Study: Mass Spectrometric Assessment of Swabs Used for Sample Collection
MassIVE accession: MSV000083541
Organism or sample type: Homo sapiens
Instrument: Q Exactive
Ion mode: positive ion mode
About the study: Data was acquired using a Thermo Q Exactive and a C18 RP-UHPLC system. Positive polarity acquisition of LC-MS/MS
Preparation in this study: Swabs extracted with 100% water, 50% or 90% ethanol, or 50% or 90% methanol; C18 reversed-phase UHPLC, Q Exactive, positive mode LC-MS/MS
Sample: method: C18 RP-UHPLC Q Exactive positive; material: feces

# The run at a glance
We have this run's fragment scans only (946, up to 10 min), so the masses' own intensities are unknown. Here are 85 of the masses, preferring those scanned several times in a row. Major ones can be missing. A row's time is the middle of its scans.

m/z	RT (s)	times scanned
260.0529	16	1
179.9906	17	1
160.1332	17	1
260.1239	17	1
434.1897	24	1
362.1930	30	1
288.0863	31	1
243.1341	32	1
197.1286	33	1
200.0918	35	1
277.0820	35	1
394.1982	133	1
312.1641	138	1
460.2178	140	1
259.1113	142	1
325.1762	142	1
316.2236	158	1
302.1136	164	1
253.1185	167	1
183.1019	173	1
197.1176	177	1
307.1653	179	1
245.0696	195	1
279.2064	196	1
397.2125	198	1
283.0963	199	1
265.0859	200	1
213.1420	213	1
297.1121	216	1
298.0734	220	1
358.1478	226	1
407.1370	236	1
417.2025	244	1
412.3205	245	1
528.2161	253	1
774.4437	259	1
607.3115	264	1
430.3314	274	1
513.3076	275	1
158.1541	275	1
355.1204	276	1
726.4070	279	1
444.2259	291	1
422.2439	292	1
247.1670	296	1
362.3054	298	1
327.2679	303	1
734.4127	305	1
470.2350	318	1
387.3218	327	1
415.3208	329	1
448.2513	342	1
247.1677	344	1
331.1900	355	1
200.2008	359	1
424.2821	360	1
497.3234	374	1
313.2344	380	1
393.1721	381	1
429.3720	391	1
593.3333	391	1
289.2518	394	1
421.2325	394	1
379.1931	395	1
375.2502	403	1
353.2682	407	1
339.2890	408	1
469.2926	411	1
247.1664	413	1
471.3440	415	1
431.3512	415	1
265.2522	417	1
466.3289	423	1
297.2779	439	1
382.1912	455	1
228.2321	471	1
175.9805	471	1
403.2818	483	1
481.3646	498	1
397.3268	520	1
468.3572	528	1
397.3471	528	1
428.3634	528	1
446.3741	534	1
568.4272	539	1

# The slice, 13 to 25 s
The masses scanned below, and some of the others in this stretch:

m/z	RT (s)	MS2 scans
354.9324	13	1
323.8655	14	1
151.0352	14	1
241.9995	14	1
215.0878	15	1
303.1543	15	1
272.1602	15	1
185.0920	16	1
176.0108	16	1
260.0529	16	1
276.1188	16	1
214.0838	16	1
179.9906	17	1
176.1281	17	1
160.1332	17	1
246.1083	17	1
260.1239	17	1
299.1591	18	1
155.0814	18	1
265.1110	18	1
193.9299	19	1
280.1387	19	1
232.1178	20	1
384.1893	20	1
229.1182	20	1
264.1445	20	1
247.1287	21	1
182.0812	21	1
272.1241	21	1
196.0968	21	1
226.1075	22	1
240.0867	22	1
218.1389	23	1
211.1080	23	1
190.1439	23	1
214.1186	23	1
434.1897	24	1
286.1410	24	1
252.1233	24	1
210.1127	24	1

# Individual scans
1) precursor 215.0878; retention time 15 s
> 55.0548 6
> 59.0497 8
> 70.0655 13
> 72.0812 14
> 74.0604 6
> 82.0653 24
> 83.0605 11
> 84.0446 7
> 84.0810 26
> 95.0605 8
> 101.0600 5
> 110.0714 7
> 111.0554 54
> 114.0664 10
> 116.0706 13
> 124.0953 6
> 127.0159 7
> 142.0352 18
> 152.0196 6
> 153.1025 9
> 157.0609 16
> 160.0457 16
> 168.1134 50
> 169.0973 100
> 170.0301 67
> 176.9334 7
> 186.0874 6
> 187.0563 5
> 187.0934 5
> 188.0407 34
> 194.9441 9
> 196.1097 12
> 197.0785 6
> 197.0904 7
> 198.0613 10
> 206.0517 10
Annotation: Neutral losses: NH3 to 198.0613, C2H7N to 170.0301. By mass alone: 101.0600 C5H9O2+, 59.0497 C3H7O+, 55.0548 C4H7+. No formula scored well. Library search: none.

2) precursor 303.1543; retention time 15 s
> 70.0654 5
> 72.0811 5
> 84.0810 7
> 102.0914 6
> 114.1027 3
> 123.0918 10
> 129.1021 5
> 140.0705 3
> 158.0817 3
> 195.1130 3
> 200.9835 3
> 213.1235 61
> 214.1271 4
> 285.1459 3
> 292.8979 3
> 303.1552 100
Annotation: Neutral losses: C6H12O6 to 123.0918. Tentative composition C13H23N2O6+. This scan alone may not settle the call.

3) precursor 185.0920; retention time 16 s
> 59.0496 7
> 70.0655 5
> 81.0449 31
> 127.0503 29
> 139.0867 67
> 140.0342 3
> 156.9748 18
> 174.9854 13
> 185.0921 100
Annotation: Fragments: 139.0867 C7H11N2O+, 81.0449 C4H5N2+. Composition C8H13N2O3+; not identified further.

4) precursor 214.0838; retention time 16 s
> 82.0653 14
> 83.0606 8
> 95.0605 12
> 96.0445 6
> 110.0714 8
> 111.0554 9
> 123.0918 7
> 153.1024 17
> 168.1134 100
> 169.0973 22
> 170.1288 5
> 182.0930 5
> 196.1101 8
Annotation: Composition C8H17KNO3+; not identified further. This ion alone may not settle the call. Much of the strong signal is not assigned to this ion.

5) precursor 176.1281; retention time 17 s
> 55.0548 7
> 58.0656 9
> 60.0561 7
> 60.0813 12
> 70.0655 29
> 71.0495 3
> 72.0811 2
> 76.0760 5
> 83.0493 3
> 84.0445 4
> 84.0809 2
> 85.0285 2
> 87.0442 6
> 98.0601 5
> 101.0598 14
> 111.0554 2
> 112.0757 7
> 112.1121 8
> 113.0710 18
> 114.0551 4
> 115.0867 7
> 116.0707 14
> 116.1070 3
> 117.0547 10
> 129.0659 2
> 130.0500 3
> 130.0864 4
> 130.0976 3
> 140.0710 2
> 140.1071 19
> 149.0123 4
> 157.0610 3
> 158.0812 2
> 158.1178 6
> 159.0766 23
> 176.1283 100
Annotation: C8H18NO3+; most likely C8H17NO3 as [M+H]+. No structure assigned.
Structure candidates for C8H17NO3 [M+H]+, most likely first:
- 5-(2-hydroxypropylamino)pentanoic acid, CC(O)CNCCCCC(=O)O: 24%
- 5-(3-hydroxypropylamino)pentanoic acid, O=C(O)CCCCNCCCO: 4%
- other: 72%

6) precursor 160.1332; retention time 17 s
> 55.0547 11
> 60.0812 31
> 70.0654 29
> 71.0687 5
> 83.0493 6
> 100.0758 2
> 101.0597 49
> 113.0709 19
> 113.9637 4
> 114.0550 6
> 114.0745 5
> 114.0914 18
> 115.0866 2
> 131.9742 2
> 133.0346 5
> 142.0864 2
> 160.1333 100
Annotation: Fragment formulas: 114.0914 C6H12NO+, 101.0597 C5H9O2+, 83.0493 C5H7O+, 70.0654 C4H8N+, 60.0812 C3H10N+, 55.0547 C4H7+. Composition C8H18NO2+; not identified further.

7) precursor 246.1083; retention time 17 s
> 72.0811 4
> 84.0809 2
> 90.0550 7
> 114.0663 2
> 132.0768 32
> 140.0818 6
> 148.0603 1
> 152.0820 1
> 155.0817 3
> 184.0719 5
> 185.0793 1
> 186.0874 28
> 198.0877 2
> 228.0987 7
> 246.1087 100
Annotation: Peaks explained: 228.0987 C9H14N3O4+, 186.0874 C7H12N3O3+, 132.0768 C4H10N3O2+, 90.0550 C3H8NO2+. Composition C9H16N3O5+; not identified further.

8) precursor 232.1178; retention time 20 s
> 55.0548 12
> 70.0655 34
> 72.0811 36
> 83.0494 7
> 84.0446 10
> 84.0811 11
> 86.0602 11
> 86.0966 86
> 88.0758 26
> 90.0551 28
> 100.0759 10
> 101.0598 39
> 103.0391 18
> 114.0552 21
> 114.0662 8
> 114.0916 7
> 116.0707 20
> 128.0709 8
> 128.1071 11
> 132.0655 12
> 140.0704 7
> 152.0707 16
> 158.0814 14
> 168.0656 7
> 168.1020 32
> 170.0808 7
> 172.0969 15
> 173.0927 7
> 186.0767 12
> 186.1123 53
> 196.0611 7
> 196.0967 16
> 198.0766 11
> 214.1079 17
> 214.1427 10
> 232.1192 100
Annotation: Fragment formulas: 186.1123 C9H16NO3+, 168.1020 C9H14NO2+, 101.0598 C5H9O2+, 86.0966 C5H12N+, 72.0811 C4H10N+, 70.0655 C4H8N+. C10H18NO5+; most likely C10H17NO5 as [M+H]+. No structure assigned. Class: Carboxylic acids and derivatives.
Structure candidates for C10H17NO5 [M+H]+, most likely first:
- CC(C)C(NC(=O)CCCC(=O)O)C(=O)O: 7%
- CC(C)C(C(=O)O)N1CC(O)CC1C(=O)O: 6%
- aminoadipic-acid-C4:0, CCCC(=O)NC(CCCC(=O)O)C(=O)O: 3%
- other: 84%

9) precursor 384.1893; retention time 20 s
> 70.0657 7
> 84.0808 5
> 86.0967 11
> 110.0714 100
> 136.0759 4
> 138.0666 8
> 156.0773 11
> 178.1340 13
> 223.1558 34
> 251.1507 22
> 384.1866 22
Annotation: Fragment formulas: 223.1558 C11H19N4O+, 178.1340 C10H16N3+, 110.0714 C5H8N3+. [M+H]+ of C16H25N5O6; a weak lead is CC(C)CC(NC(=O)C(N)Cc1cnc[nH]1)C(=O)NC(CC(=O)O)C(=O)O or something close to it. Class: Polypeptides.
Structure candidates for C16H25N5O6 [M+H]+, most likely first:
- CC(C)CC(NC(=O)C(N)Cc1cnc[nH]1)C(=O)NC(CC(=O)O)C(=O)O: 11%
- CCC(C)C(NC(=O)C(N)Cc1cnc[nH]1)C(=O)NC(CC(=O)O)C(=O)O: 6%
- other: 83%

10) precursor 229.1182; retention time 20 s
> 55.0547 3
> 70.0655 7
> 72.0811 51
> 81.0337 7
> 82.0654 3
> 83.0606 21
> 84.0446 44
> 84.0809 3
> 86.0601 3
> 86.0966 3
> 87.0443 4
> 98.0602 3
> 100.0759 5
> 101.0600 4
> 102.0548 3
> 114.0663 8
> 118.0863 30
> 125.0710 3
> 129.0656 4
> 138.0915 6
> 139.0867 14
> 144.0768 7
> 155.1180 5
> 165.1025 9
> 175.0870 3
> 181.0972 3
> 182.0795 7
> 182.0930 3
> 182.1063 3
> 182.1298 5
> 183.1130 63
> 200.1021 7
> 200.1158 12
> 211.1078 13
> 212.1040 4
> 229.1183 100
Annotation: Assigned product ions: 183.1130 C9H15N2O2+, 139.0867 C7H11N2O+, 118.0863 C5H12NO2+, 84.0446 C4H6NO+, 83.0606 C4H7N2+, 72.0811 C4H10N+. Composition C10H17N2O4+; not identified further. Class: Carboxylic acids and derivatives.
Structure candidates for C10H16N2O4 [M+H]+, most likely first:
- Pyroglutamylvaline, CC(C)C(NC(=O)C1CCC(=O)N1)C(=O)O: 18%
- 3-(3,6-dioxo-5-propan-2-ylpiperazin-2-yl)propanoic acid, CC(C)C1NC(=O)C(CCC(=O)O)NC1=O: 3%
- other: 79%

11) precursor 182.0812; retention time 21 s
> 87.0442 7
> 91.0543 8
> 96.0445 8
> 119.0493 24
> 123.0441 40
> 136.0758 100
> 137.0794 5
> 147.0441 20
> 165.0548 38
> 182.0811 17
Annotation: Fragment formulas: 165.0548 C9H9O3+, 147.0441 C9H7O2+, 136.0758 C8H10NO+, 123.0441 C7H7O2+, 119.0493 C8H7O+, 91.0543 C7H7+. Tyrosine, C9H11NO3, [M+H]+, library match (level 2). SMILES NC(Cc1ccc(O)cc1)C(=O)O. (Organic acids and derivatives / Carboxylic acids and derivatives)

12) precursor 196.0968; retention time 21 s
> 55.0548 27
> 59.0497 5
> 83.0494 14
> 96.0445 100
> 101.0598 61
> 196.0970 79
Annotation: Comes out with scan 8, and together they fit one molecule, C10H17NO5, as [M+H]+ there and [M+H-2H2O]+ here. So this ion is probably C10H14NO3+.
Structure candidates for C10H13NO3 [M+H]+, most likely first:
- 5-(4-oxo-1-pyridinyl)pentanoic acid, O=C(O)CCCCn1ccc(=O)cc1: 14%
- O=C([O-])CCCC[n+]1cccc(O)c1 (in silico): 3%
- other: 83%

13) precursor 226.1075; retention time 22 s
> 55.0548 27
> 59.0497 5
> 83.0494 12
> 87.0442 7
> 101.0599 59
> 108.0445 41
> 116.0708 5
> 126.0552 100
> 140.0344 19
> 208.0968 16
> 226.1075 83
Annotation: C11H16NO4+; most likely C11H15NO4 as [M+H]+. No structure assigned.

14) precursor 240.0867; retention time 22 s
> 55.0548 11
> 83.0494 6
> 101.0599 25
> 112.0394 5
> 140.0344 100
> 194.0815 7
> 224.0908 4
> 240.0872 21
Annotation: Assigned ions: 140.0344 C6H6NO3+, 101.0599 C5H9O2+, 55.0548 C4H7+. C11H14NO5+; most likely C11H13NO5 as [M+H]+. No structure assigned. Class: Pyridines and derivatives.

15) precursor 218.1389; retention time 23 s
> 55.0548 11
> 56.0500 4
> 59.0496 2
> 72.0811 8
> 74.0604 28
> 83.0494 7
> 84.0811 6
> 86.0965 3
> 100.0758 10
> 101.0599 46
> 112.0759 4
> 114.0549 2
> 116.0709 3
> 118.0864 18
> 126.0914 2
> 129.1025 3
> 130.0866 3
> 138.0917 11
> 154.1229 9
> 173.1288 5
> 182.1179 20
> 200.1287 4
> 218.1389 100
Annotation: Composition C10H20NO4+; not identified further.

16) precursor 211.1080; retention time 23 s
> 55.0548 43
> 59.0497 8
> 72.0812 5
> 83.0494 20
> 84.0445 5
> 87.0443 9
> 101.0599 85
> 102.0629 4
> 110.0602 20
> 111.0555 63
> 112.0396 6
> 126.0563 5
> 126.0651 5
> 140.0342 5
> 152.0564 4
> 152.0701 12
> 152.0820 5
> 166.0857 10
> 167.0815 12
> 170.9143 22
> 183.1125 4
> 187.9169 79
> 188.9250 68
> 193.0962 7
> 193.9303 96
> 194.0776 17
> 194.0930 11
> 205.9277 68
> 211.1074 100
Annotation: Neutral losses: CH3NO to 166.0857. Fragment formulas: 111.0555 C5H7N2O+, 101.0599 C5H9O2+, 83.0494 C5H7O+, 55.0548 C4H7+. C10H15N2O3+; most likely C10H14N2O3 as [M+H]+. No structure assigned.

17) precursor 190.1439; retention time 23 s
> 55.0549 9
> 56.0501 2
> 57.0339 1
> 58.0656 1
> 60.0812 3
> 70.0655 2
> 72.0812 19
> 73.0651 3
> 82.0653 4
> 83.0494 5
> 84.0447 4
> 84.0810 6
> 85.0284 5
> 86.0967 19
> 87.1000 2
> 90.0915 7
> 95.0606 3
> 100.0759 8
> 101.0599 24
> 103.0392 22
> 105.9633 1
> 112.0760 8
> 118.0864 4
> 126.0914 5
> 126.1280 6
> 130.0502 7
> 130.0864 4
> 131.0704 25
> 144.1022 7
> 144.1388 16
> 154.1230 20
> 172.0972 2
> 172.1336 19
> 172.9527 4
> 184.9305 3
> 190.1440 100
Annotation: Assigned product ions: 172.1336 C9H18NO2+, 154.1230 C9H16NO+, 131.0704 C6H11O3+, 103.0392 C4H7O3+, 101.0599 C5H9O2+, 72.0812 C4H10N+. C9H20NO3+; most likely C9H19NO3 as [M+H]+. No structure assigned.

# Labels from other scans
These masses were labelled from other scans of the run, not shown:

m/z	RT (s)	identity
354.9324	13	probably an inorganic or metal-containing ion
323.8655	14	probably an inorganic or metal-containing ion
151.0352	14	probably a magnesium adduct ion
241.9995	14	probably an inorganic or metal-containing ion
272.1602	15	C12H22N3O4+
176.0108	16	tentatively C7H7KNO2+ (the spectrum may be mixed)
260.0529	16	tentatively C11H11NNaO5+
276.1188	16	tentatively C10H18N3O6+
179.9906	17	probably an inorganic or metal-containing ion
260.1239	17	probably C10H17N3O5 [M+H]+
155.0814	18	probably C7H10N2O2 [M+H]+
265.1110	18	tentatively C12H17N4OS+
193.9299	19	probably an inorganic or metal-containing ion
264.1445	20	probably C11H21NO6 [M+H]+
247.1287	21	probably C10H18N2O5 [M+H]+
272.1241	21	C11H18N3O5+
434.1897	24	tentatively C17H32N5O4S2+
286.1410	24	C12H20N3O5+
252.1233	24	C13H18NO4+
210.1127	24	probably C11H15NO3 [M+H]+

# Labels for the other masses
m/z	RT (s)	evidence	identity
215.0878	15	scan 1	unlabelled
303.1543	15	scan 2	tentatively C13H23N2O6+
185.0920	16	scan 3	C8H13N2O3+
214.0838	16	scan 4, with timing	probably [M+K]+ of the molecule that gives 176.1281 (C8H17NO3)
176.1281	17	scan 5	probably C8H17NO3 [M+H]+
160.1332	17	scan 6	C8H18NO2+
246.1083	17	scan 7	C9H16N3O5+
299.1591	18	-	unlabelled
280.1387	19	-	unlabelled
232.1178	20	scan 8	probably C10H17NO5 [M+H]+
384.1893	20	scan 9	tentatively CC(C)CC(NC(=O)C(N)Cc1cnc[nH]1)C(=O)NC(CC(=O)O)C(=O)O or an isomer, C16H25N5O6 [M+H]+
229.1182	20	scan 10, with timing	probably [M+H-H2O]+ of the molecule that gives 247.1287 (C10H18N2O5)
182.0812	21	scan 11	putatively Tyrosine, C9H11NO3 [M+H]+
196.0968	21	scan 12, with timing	probably [M+H-2H2O]+ of the molecule that gives 232.1178 (C10H17NO5)
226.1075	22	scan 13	probably C11H15NO4 [M+H]+
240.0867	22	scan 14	probably C11H13NO5 [M+H]+
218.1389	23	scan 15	C10H20NO4+
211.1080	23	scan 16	probably C10H14N2O3 [M+H]+
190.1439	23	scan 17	probably C9H19NO3 [M+H]+
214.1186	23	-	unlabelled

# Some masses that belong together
- At 17 s, 2 masses probably come from one molecule, C8H17NO3: 176.1281 [M+H]+ and 214.0838 [M+K]+.
- At 20 s, 2 masses probably come from one molecule, C10H17NO5: 232.1178 [M+H]+ and 196.0968 [M+H-2H2O]+.
- At 21 s, 2 masses probably come from one molecule, C10H18N2O5: 247.1287 [M+H]+ and 229.1182 [M+H-H2O]+.